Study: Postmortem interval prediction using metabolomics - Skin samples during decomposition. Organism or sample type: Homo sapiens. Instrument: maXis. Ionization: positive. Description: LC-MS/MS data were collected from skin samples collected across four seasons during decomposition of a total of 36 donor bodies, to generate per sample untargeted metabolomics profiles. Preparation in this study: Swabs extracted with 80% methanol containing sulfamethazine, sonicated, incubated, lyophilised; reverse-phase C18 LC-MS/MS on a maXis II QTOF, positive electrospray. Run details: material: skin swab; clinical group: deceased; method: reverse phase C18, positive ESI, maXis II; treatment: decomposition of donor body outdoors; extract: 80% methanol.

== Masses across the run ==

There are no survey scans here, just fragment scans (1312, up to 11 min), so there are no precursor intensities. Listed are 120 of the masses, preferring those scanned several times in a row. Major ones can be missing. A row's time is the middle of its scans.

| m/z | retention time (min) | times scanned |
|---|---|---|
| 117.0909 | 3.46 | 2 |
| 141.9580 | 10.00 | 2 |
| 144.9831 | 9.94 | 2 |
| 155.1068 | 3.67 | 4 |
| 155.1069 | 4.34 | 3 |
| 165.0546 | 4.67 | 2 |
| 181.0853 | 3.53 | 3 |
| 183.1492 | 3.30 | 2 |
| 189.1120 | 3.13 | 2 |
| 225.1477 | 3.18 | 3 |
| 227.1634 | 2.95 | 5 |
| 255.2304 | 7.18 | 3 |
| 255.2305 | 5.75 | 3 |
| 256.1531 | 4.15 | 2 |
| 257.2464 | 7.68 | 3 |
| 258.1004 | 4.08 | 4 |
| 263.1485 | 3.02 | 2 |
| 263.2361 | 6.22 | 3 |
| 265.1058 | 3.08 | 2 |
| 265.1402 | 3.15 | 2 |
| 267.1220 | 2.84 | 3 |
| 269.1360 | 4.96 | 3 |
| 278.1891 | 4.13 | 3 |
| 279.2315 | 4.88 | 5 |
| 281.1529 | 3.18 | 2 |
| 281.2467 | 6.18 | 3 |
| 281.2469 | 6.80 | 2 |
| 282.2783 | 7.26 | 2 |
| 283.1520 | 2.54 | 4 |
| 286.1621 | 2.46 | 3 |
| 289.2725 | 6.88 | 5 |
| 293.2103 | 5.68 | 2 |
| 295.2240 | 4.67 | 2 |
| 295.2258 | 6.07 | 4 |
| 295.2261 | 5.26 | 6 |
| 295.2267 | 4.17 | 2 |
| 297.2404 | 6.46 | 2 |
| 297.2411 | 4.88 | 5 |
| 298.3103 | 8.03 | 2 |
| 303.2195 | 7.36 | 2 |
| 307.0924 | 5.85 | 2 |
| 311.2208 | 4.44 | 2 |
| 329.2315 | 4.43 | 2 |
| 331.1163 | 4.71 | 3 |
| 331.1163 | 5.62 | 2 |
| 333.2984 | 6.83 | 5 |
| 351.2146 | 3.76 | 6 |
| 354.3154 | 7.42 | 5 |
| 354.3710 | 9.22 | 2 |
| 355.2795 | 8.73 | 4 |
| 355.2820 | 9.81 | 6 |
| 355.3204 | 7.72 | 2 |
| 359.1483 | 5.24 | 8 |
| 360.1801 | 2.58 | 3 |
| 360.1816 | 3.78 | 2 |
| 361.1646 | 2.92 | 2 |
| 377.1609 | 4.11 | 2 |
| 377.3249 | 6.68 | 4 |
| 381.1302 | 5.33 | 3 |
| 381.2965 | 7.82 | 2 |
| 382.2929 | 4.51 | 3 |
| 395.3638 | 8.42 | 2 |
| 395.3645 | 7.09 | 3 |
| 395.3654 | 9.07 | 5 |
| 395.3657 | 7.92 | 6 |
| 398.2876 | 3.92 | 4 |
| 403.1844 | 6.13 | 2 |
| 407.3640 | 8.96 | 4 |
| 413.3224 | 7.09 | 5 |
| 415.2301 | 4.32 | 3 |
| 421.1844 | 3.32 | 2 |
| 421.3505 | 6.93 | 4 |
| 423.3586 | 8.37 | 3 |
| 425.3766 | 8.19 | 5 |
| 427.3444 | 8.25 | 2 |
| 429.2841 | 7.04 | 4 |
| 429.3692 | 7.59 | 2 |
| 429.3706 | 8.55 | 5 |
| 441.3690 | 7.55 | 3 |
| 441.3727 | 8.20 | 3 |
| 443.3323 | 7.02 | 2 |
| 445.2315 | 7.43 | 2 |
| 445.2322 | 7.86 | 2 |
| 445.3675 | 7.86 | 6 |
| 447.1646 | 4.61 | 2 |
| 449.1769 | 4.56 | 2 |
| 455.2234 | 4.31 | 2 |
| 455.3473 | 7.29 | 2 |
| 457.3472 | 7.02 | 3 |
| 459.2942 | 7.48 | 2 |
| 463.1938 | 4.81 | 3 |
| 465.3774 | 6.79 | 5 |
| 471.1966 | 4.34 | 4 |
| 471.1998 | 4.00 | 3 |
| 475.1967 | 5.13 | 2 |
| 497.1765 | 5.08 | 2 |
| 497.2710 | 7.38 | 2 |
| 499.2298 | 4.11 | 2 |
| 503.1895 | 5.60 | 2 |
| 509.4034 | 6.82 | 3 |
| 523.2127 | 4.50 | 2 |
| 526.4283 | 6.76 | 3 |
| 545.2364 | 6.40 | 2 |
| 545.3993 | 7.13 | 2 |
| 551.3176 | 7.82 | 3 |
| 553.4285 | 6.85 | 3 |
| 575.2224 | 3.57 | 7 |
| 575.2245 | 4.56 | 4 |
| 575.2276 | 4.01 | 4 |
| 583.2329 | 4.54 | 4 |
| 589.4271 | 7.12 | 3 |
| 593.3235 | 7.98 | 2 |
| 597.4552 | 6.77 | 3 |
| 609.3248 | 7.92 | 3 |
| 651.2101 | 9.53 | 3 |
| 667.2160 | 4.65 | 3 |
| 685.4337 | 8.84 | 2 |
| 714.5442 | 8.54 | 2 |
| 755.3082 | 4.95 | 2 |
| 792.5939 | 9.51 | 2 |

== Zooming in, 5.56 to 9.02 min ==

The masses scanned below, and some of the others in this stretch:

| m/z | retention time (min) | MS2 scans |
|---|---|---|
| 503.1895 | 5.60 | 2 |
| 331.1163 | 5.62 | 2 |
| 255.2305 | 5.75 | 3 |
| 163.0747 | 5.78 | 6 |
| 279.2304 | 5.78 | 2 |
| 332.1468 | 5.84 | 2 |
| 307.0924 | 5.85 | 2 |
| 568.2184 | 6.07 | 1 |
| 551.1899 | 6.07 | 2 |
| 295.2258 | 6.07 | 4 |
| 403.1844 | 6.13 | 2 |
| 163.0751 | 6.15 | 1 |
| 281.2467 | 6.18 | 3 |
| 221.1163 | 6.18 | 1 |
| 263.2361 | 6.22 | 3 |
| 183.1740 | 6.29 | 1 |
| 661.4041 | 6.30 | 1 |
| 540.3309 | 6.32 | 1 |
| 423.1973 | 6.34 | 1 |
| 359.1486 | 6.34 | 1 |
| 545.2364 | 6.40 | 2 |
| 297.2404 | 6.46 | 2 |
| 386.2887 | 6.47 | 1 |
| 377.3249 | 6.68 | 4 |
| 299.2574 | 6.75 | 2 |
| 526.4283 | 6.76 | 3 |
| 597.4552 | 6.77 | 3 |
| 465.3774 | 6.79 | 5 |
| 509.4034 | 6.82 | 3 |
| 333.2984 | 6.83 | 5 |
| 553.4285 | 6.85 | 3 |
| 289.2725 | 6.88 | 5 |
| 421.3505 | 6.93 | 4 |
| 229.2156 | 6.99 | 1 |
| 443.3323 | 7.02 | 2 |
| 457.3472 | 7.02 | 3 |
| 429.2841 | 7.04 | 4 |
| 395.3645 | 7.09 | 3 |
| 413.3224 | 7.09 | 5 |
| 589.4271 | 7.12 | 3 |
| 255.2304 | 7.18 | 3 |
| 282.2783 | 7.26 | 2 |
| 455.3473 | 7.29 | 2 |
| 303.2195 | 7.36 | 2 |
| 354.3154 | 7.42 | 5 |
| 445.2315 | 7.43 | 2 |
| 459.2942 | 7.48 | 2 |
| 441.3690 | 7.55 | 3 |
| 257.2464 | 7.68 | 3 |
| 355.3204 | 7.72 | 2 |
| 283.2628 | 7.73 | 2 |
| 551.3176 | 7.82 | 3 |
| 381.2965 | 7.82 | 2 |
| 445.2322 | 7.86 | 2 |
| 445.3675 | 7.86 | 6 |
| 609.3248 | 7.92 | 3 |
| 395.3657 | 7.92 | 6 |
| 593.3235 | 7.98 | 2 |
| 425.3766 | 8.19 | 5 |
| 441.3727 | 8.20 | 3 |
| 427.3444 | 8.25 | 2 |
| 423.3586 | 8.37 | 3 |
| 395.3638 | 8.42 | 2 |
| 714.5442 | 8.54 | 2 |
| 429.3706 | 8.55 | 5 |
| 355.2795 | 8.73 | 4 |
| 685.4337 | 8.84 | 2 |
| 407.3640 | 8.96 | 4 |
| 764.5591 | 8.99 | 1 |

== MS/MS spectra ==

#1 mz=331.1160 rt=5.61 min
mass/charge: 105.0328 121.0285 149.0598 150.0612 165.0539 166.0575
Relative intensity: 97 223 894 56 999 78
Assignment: C18H19O6+; most likely C18H18O6 as [M+H]+. No structure assigned. (p = 0.96).
Peak assignments:
m/z 105.0328 C7H5O+
m/z 121.0285 C7H5O2+
m/z 149.0598 C9H9O2+
m/z 165.0539 C9H9O3+
Chance of each structure for C18H18O6 [M+H]+:
O=C(OCCOCCOC(=O)c1ccc(O)cc1)c1ccccc1 (in silico) 0.15
O=C(OCCOCCOC(=O)c1ccccc1O)c1ccccc1 (in silico) 0.03
other 0.82

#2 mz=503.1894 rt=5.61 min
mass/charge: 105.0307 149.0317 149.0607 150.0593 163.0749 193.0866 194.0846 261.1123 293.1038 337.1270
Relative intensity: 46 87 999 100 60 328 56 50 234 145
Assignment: C26H31O10+; most likely C26H30O10 as [M+H]+. No structure assigned. (p = 0.95).
Peak assignments:
m/z 149.0607 C9H9O2+
m/z 163.0749 C10H11O2+
m/z 193.0866 C11H13O3+
m/z 261.1123 C15H17O4+
m/z 293.1038 C15H17O6+
m/z 337.1270 C17H21O7+
Chance of each structure for C26H30O10 [M+H]+:
O=C(CCC(=O)OCCOCCOC(=O)c1ccccc1)OCCOCCOC(=O)c1ccccc1 (in silico) 0.22
other 0.78

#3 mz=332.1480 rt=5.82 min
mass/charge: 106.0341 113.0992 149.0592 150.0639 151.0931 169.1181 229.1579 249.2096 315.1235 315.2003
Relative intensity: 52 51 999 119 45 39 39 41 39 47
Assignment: Ion formula C18H22NO5+; adduct and structure open. (p = 0.93).
Peak assignments:
m/z 149.0592 C9H9O2+

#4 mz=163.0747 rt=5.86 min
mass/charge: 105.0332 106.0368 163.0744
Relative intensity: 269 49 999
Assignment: Ion formula C10H11O2+; adduct and structure open. Possibly formed in the source. (p = 0.95).
Peak assignments:
m/z 105.0332 C7H5O+
m/z 163.0744 C10H11O2+ (precursor)

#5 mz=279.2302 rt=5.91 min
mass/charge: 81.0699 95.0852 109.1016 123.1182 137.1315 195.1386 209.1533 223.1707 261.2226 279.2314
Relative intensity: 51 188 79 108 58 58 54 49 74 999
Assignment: Ion formula C18H31O2+; adduct and structure open. (p = 1.00).
Peak assignments:
m/z 81.0699 C6H9+
m/z 95.0852 C7H11+
m/z 109.1016 C8H13+
m/z 123.1182 C9H15+
m/z 137.1315 C10H17+
m/z 195.1386 C12H19O2+
m/z 209.1533 C13H21O2+
m/z 223.1707 C14H23O2+
m/z 261.2226 C18H29O+
m/z 279.2314 C18H31O2+ (precursor)

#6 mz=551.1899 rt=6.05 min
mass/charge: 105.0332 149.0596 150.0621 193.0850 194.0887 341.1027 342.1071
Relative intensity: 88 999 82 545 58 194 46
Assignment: C30H31O10+; most likely C30H30O10 as [M+H]+. No structure assigned. (p = 0.98).
Peak assignments:
m/z 105.0332 C7H5O+
m/z 149.0596 C9H9O2+
m/z 193.0850 C11H13O3+
m/z 341.1027 C19H17O6+
Chance of each structure for C30H30O10 [M+H]+:
O=C(OCCOCCOC(=O)c1ccccc1C(=O)OCCOCCOC(=O)c1ccccc1)c1ccccc1 (in silico) 0.22
other 0.78

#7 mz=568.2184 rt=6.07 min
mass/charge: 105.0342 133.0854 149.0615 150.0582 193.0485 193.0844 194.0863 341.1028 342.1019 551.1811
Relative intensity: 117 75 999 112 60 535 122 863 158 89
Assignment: Appears at about the same time as scan 6, and together they fit one molecule, C30H30O10, as [M+H]+ there and [M+NH4]+ here. The ion is then C30H34NO10+.
Peak assignments:
m/z 105.0342 C7H5O+
m/z 133.0854 C6H13O3+
m/z 149.0615 C9H9O2+
m/z 193.0485 C10H9O4+
m/z 193.0844 C11H13O3+
m/z 341.1028 C19H17O6+
Chance of each structure for C30H30O10 [M+NH4]+:
O=C(OCCOCCOC(=O)c1ccccc1C(=O)OCCOCCOC(=O)c1ccccc1)c1ccccc1 (in silico) 0.15
O=C(OCCOCCOC(=O)c1ccc(C(=O)OCCOCCOC(=O)c2ccccc2)cc1)c1ccccc1 (in silico) 0.04
other 0.81

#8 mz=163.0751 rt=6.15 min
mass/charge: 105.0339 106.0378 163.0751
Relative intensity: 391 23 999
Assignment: Ion formula C10H11O2+; adduct and structure open. (p = 1.00).
Peak assignments:
m/z 105.0339 C7H5O+
m/z 163.0751 C10H11O2+ (precursor)
Chance of each structure:
Allyl benzoate, C=CCOC(=O)c1ccccc1 as [M+H]+ 0.38
Benzoylacetone, CC(=O)CC(=O)c1ccccc1 as [M+H]+ 0.11
3-hydroxypropyl benzoate, O=C(OCCCO)c1ccccc1 as [M+H-H2O]+ 0.06
other 0.45

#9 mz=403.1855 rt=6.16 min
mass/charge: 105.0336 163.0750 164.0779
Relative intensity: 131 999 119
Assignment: Best ion formula, uncertain: C21H27N2O6+. (p = 0.73).
Peak assignments:
m/z 105.0336 C7H5O+
m/z 163.0750 C10H11O2+

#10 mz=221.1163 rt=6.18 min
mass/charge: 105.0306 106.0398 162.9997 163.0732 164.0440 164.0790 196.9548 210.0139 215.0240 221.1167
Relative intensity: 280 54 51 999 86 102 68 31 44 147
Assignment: Ion formula C13H17O3+; adduct and structure open. This scan alone may not settle the call. Much of the strong signal is not assigned to this ion.

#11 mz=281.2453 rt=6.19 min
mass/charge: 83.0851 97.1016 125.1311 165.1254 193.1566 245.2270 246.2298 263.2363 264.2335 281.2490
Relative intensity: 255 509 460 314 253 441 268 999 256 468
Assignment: Ion formula C18H33O2+; adduct and structure open. (p = 0.95).
Peak assignments:
m/z 83.0851 C6H11+
m/z 97.1016 C7H13+
m/z 125.1311 C9H17+
m/z 245.2270 C18H29+
m/z 263.2363 C18H31O+
m/z 281.2490 C18H33O2+ (precursor)

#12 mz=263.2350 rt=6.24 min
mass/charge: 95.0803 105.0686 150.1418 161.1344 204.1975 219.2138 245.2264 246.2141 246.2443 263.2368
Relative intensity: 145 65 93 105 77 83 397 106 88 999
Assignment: Ion formula C18H31O+; adduct and structure open.

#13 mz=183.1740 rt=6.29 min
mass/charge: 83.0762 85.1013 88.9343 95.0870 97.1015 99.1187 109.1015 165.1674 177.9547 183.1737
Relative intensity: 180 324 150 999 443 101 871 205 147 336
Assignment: Ion formula C12H23O+; adduct and structure open. (p = 1.00).
Peak assignments:
m/z 85.1013 C6H13+
m/z 95.0870 C7H11+
m/z 97.1015 C7H13+
m/z 99.1187 C7H15+
m/z 109.1015 C8H13+
m/z 183.1737 C12H23O+ (precursor)

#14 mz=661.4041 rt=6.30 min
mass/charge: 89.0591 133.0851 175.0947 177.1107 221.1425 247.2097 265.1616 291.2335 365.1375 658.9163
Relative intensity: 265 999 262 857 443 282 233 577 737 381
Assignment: Small ions: 89.0591 C4H9O2+. Possible markers: 89.0591 (polyethylene glycol unit).

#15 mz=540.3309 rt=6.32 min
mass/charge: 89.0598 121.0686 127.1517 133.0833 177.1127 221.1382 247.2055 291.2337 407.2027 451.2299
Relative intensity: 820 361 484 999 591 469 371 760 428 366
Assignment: Small ions: 89.0598 C4H9O2+. Possible markers: 89.0598 (polyethylene glycol unit).

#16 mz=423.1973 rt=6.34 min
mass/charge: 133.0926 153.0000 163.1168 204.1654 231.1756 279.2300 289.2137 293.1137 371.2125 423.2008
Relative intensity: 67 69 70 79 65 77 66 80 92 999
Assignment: Best ion formula, uncertain: C20H32NaO8+. This ion alone may not settle the call.

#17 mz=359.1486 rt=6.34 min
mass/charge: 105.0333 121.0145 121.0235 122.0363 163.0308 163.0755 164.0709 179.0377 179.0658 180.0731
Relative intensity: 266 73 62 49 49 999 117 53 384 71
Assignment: C20H23O6+; most likely C20H22O6 as [M+H]+. No structure assigned. This scan alone may not settle the call. (p = 0.78).
Peak assignments:
m/z 105.0333 C7H5O+
m/z 121.0145 C3H5O5+
m/z 163.0755 C10H11O2+

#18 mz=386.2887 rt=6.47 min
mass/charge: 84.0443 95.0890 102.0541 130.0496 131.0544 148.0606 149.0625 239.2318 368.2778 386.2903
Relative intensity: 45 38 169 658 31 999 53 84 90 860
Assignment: Level 2: C21H39NO5 | [M+H]+ | CCCCCCCCCCCCCCCC(=O)NC(CCC(=O)O)C(=O)O The spectrum does not place double bonds or branches.
Peak assignments:
m/z 84.0443 C4H6NO+
m/z 102.0541 C4H8NO2+
m/z 130.0496 C5H8NO3+
m/z 148.0606 C5H10NO4+
m/z 386.2903 C21H40NO5+ (precursor)

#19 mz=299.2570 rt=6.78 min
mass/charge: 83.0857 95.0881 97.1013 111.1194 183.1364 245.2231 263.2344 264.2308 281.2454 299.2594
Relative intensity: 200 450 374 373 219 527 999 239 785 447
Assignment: Ion formula C18H35O3+; adduct and structure open. (p = 0.98).
Peak assignments:
m/z 83.0857 C6H11+
m/z 97.1013 C7H13+
m/z 183.1364 C11H19O2+
m/z 263.2344 C18H31O+
m/z 281.2454 C18H33O2+
m/z 299.2594 C18H35O3+ (precursor)
Chance of each structure for C18H34O3 [M+H]+:
FA 18:1+1O, CCCCCCCCC1OC1CCCCCCCC(=O)O 0.12
other 0.88

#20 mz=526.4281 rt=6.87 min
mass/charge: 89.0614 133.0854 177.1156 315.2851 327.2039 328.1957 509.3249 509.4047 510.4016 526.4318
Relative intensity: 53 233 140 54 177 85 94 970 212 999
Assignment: Ion formula C27H60NO8+; adduct and structure open. (p = 0.92). Class: Organooxygen compounds.
Peak assignments:
m/z 327.2039 C14H31O8+
m/z 328.1957 C13H30NO8+
m/z 509.4047 C27H57O8+
m/z 510.4016 C26H56NO8+
m/z 526.4318 C27H60NO8+ (precursor)

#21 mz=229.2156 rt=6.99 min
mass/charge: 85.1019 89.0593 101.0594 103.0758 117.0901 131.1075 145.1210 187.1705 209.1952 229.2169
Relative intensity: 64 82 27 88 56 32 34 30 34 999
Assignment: Ion formula C14H29O2+; adduct and structure open. (p = 0.99).
Peak assignments:
m/z 85.1019 C6H13+
m/z 101.0594 C5H9O2+
m/z 103.0758 C5H11O2+
m/z 117.0901 C6H13O2+
m/z 131.1075 C7H15O2+
m/z 145.1210 C8H17O2+
m/z 187.1705 C11H23O2+
m/z 229.2169 C14H29O2+ (precursor)
Chance of each structure for C14H28O2 [M+H]+:
Myristic acid, CCCCCCCCCCCCCC(=O)O 0.21
Ethyl dodecanoate, CCCCCCCCCCCC(=O)OCC 0.13
Methyl tridecanoate, CCCCCCCCCCCCC(=O)OC 0.07
other 0.59

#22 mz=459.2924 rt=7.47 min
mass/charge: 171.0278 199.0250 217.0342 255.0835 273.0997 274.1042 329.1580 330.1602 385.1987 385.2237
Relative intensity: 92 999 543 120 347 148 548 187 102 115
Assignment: C24H43O8+; most likely C24H42O8 as [M+H]+. No structure assigned. (p = 0.92).
Peak assignments:
m/z 171.0278 C7H7O5+
m/z 199.0250 C8H7O6+
m/z 217.0342 C8H9O7+
m/z 273.0997 C12H17O7+
m/z 329.1580 C16H25O7+
m/z 385.2237 C20H33O7+
Chance of each structure for C24H42O8 [M+H]+:
tetrabutyl butane-1,2,3,4-tetracarboxylate, CCCCOC(=O)CC(C(=O)OCCCC)C(CC(=O)OCCCC)C(=O)OCCCC 0.40
tetrakis(2-methylpropyl) butane-1,2,3,4-tetracarboxylate, CC(C)COC(=O)CC(C(=O)OCC(C)C)C(CC(=O)OCC(C)C)C(=O)OCC(C)C 0.10
tetrabutan-2-yl butane-1,2,3,4-tetracarboxylate, CCC(C)OC(=O)CC(C(=O)OC(C)CC)C(CC(=O)OC(C)CC)C(=O)OC(C)CC 0.04
tetrabutyl butane-1,2,2,4-tetracarboxylate, CCCCOC(=O)CCC(CC(=O)OCCCC)(C(=O)OCCCC)C(=O)OCCCC 0.04
other 0.42

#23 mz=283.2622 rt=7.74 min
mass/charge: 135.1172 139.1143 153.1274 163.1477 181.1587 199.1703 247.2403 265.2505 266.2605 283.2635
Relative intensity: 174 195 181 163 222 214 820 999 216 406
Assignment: Ion formula C18H35O2+; adduct and structure open. (p = 1.00).
Peak assignments:
m/z 135.1172 C10H15+
m/z 153.1274 C10H17O+
m/z 181.1587 C12H21O+
m/z 199.1703 C12H23O2+
m/z 247.2403 C18H31+
m/z 265.2505 C18H33O+
m/z 283.2635 C18H35O2+ (precursor)

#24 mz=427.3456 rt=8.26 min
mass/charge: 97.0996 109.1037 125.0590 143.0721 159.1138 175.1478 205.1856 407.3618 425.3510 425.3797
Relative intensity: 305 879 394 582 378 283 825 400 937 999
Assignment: Best ion formula, uncertain: C25H47O5+. This scan alone may not settle the call. Much of the strong signal is not assigned to this ion.

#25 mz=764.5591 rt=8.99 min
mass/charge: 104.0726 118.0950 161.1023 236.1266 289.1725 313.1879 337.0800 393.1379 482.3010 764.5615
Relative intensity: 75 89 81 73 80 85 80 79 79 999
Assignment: ether phosphatidylcholine; PC O-36:6; C44H78NO7P; [M+H]+.
Peak assignments:
m/z 236.1266 C13H18NO3+
m/z 482.3010 C26H45NO5P+
m/z 764.5615 C44H79NO7P+ (precursor)

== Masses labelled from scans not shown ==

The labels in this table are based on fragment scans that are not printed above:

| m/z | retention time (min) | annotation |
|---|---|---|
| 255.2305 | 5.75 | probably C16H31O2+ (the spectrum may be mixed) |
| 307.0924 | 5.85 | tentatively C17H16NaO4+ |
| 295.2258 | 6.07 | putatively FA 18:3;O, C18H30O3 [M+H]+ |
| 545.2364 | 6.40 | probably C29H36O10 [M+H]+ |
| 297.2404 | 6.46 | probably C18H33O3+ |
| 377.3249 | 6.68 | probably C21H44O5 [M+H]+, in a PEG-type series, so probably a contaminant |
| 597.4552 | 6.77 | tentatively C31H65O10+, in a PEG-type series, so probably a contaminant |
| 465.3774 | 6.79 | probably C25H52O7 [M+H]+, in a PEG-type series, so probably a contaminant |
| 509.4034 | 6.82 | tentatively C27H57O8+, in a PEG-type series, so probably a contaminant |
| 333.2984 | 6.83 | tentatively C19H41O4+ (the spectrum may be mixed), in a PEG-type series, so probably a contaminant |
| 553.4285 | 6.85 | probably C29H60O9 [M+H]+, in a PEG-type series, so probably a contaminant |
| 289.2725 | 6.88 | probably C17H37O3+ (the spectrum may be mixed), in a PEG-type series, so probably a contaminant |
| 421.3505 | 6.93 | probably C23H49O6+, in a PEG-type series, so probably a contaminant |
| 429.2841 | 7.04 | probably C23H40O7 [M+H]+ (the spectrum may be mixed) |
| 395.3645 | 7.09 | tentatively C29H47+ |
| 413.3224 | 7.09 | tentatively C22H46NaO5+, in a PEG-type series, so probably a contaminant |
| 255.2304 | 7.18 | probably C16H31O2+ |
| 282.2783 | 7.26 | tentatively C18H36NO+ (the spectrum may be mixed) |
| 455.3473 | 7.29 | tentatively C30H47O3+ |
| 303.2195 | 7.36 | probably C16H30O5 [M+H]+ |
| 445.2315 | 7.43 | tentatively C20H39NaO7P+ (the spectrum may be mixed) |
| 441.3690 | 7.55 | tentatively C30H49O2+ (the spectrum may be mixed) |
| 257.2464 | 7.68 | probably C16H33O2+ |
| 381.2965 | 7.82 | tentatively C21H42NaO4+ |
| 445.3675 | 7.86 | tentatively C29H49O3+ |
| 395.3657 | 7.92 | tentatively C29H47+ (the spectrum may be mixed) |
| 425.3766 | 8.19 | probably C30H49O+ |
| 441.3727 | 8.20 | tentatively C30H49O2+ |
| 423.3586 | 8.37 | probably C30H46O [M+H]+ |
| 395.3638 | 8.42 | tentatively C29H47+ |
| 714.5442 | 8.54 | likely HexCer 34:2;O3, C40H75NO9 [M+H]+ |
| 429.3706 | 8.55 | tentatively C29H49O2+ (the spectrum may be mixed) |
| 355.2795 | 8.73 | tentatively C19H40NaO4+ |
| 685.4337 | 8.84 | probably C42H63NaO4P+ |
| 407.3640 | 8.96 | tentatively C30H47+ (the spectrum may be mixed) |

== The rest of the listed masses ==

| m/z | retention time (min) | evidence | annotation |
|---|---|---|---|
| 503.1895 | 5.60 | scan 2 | probably C26H30O10 [M+H]+ |
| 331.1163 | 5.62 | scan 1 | probably C18H18O6 [M+H]+ |
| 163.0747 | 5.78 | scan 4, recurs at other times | C10H11O2+ (perhaps background, or a peak's tail) |
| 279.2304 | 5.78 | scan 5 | C18H31O2+ |
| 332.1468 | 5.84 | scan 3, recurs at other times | C18H22NO5+ (perhaps background, or a peak's tail) |
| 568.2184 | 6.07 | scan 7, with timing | probably [M+NH4]+ of the molecule that gives 551.1899 (C30H30O10) |
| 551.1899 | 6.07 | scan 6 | probably C30H30O10 [M+H]+ |
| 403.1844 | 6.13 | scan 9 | tentatively C21H27N2O6+ |
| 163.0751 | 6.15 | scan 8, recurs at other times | C10H11O2+ (perhaps background, or a peak's tail) |
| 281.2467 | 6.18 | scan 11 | C18H33O2+ |
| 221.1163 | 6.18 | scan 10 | probably C13H17O3+ (the spectrum may be mixed) |
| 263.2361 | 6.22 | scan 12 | probably C18H31O+ |
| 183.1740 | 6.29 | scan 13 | C12H23O+ |
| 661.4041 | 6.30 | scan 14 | not assigned |
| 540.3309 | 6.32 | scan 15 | not assigned |
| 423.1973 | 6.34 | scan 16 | tentatively C20H32NaO8+ |
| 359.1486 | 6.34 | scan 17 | probably C20H22O6 [M+H]+ |
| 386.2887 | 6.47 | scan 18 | putatively CCCCCCCCCCCCCCCC(=O)NC(CCC(=O)O)C(=O)O or an isomer, C21H39NO5 [M+H]+ |
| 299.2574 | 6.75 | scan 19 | C18H35O3+ |
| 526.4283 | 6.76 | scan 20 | C27H60NO8+ |
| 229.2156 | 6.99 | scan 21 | C14H29O2+ |
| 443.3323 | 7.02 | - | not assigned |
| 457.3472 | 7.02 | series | likely an ethoxylated polymer, in a series 44.026 Da apart in neutral mass |
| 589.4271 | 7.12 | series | likely an ethoxylated polymer, in a series 44.026 Da apart in neutral mass |
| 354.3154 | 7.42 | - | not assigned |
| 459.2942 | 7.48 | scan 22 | probably C24H42O8 [M+H]+ |
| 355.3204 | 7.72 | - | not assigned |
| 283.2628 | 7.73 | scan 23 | C18H35O2+ |
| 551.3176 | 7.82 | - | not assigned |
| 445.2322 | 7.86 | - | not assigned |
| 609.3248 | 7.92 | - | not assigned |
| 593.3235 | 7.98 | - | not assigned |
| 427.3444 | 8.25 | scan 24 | tentatively C25H47O5+ (the spectrum may be mixed) |
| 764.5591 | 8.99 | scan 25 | PC O-36:6, C44H78NO7P [M+H]+ |

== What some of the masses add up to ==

- At 6.07 min, 2 masses probably come from one molecule, C30H30O10: 551.1899 [M+H]+ and 568.2184 [M+NH4]+.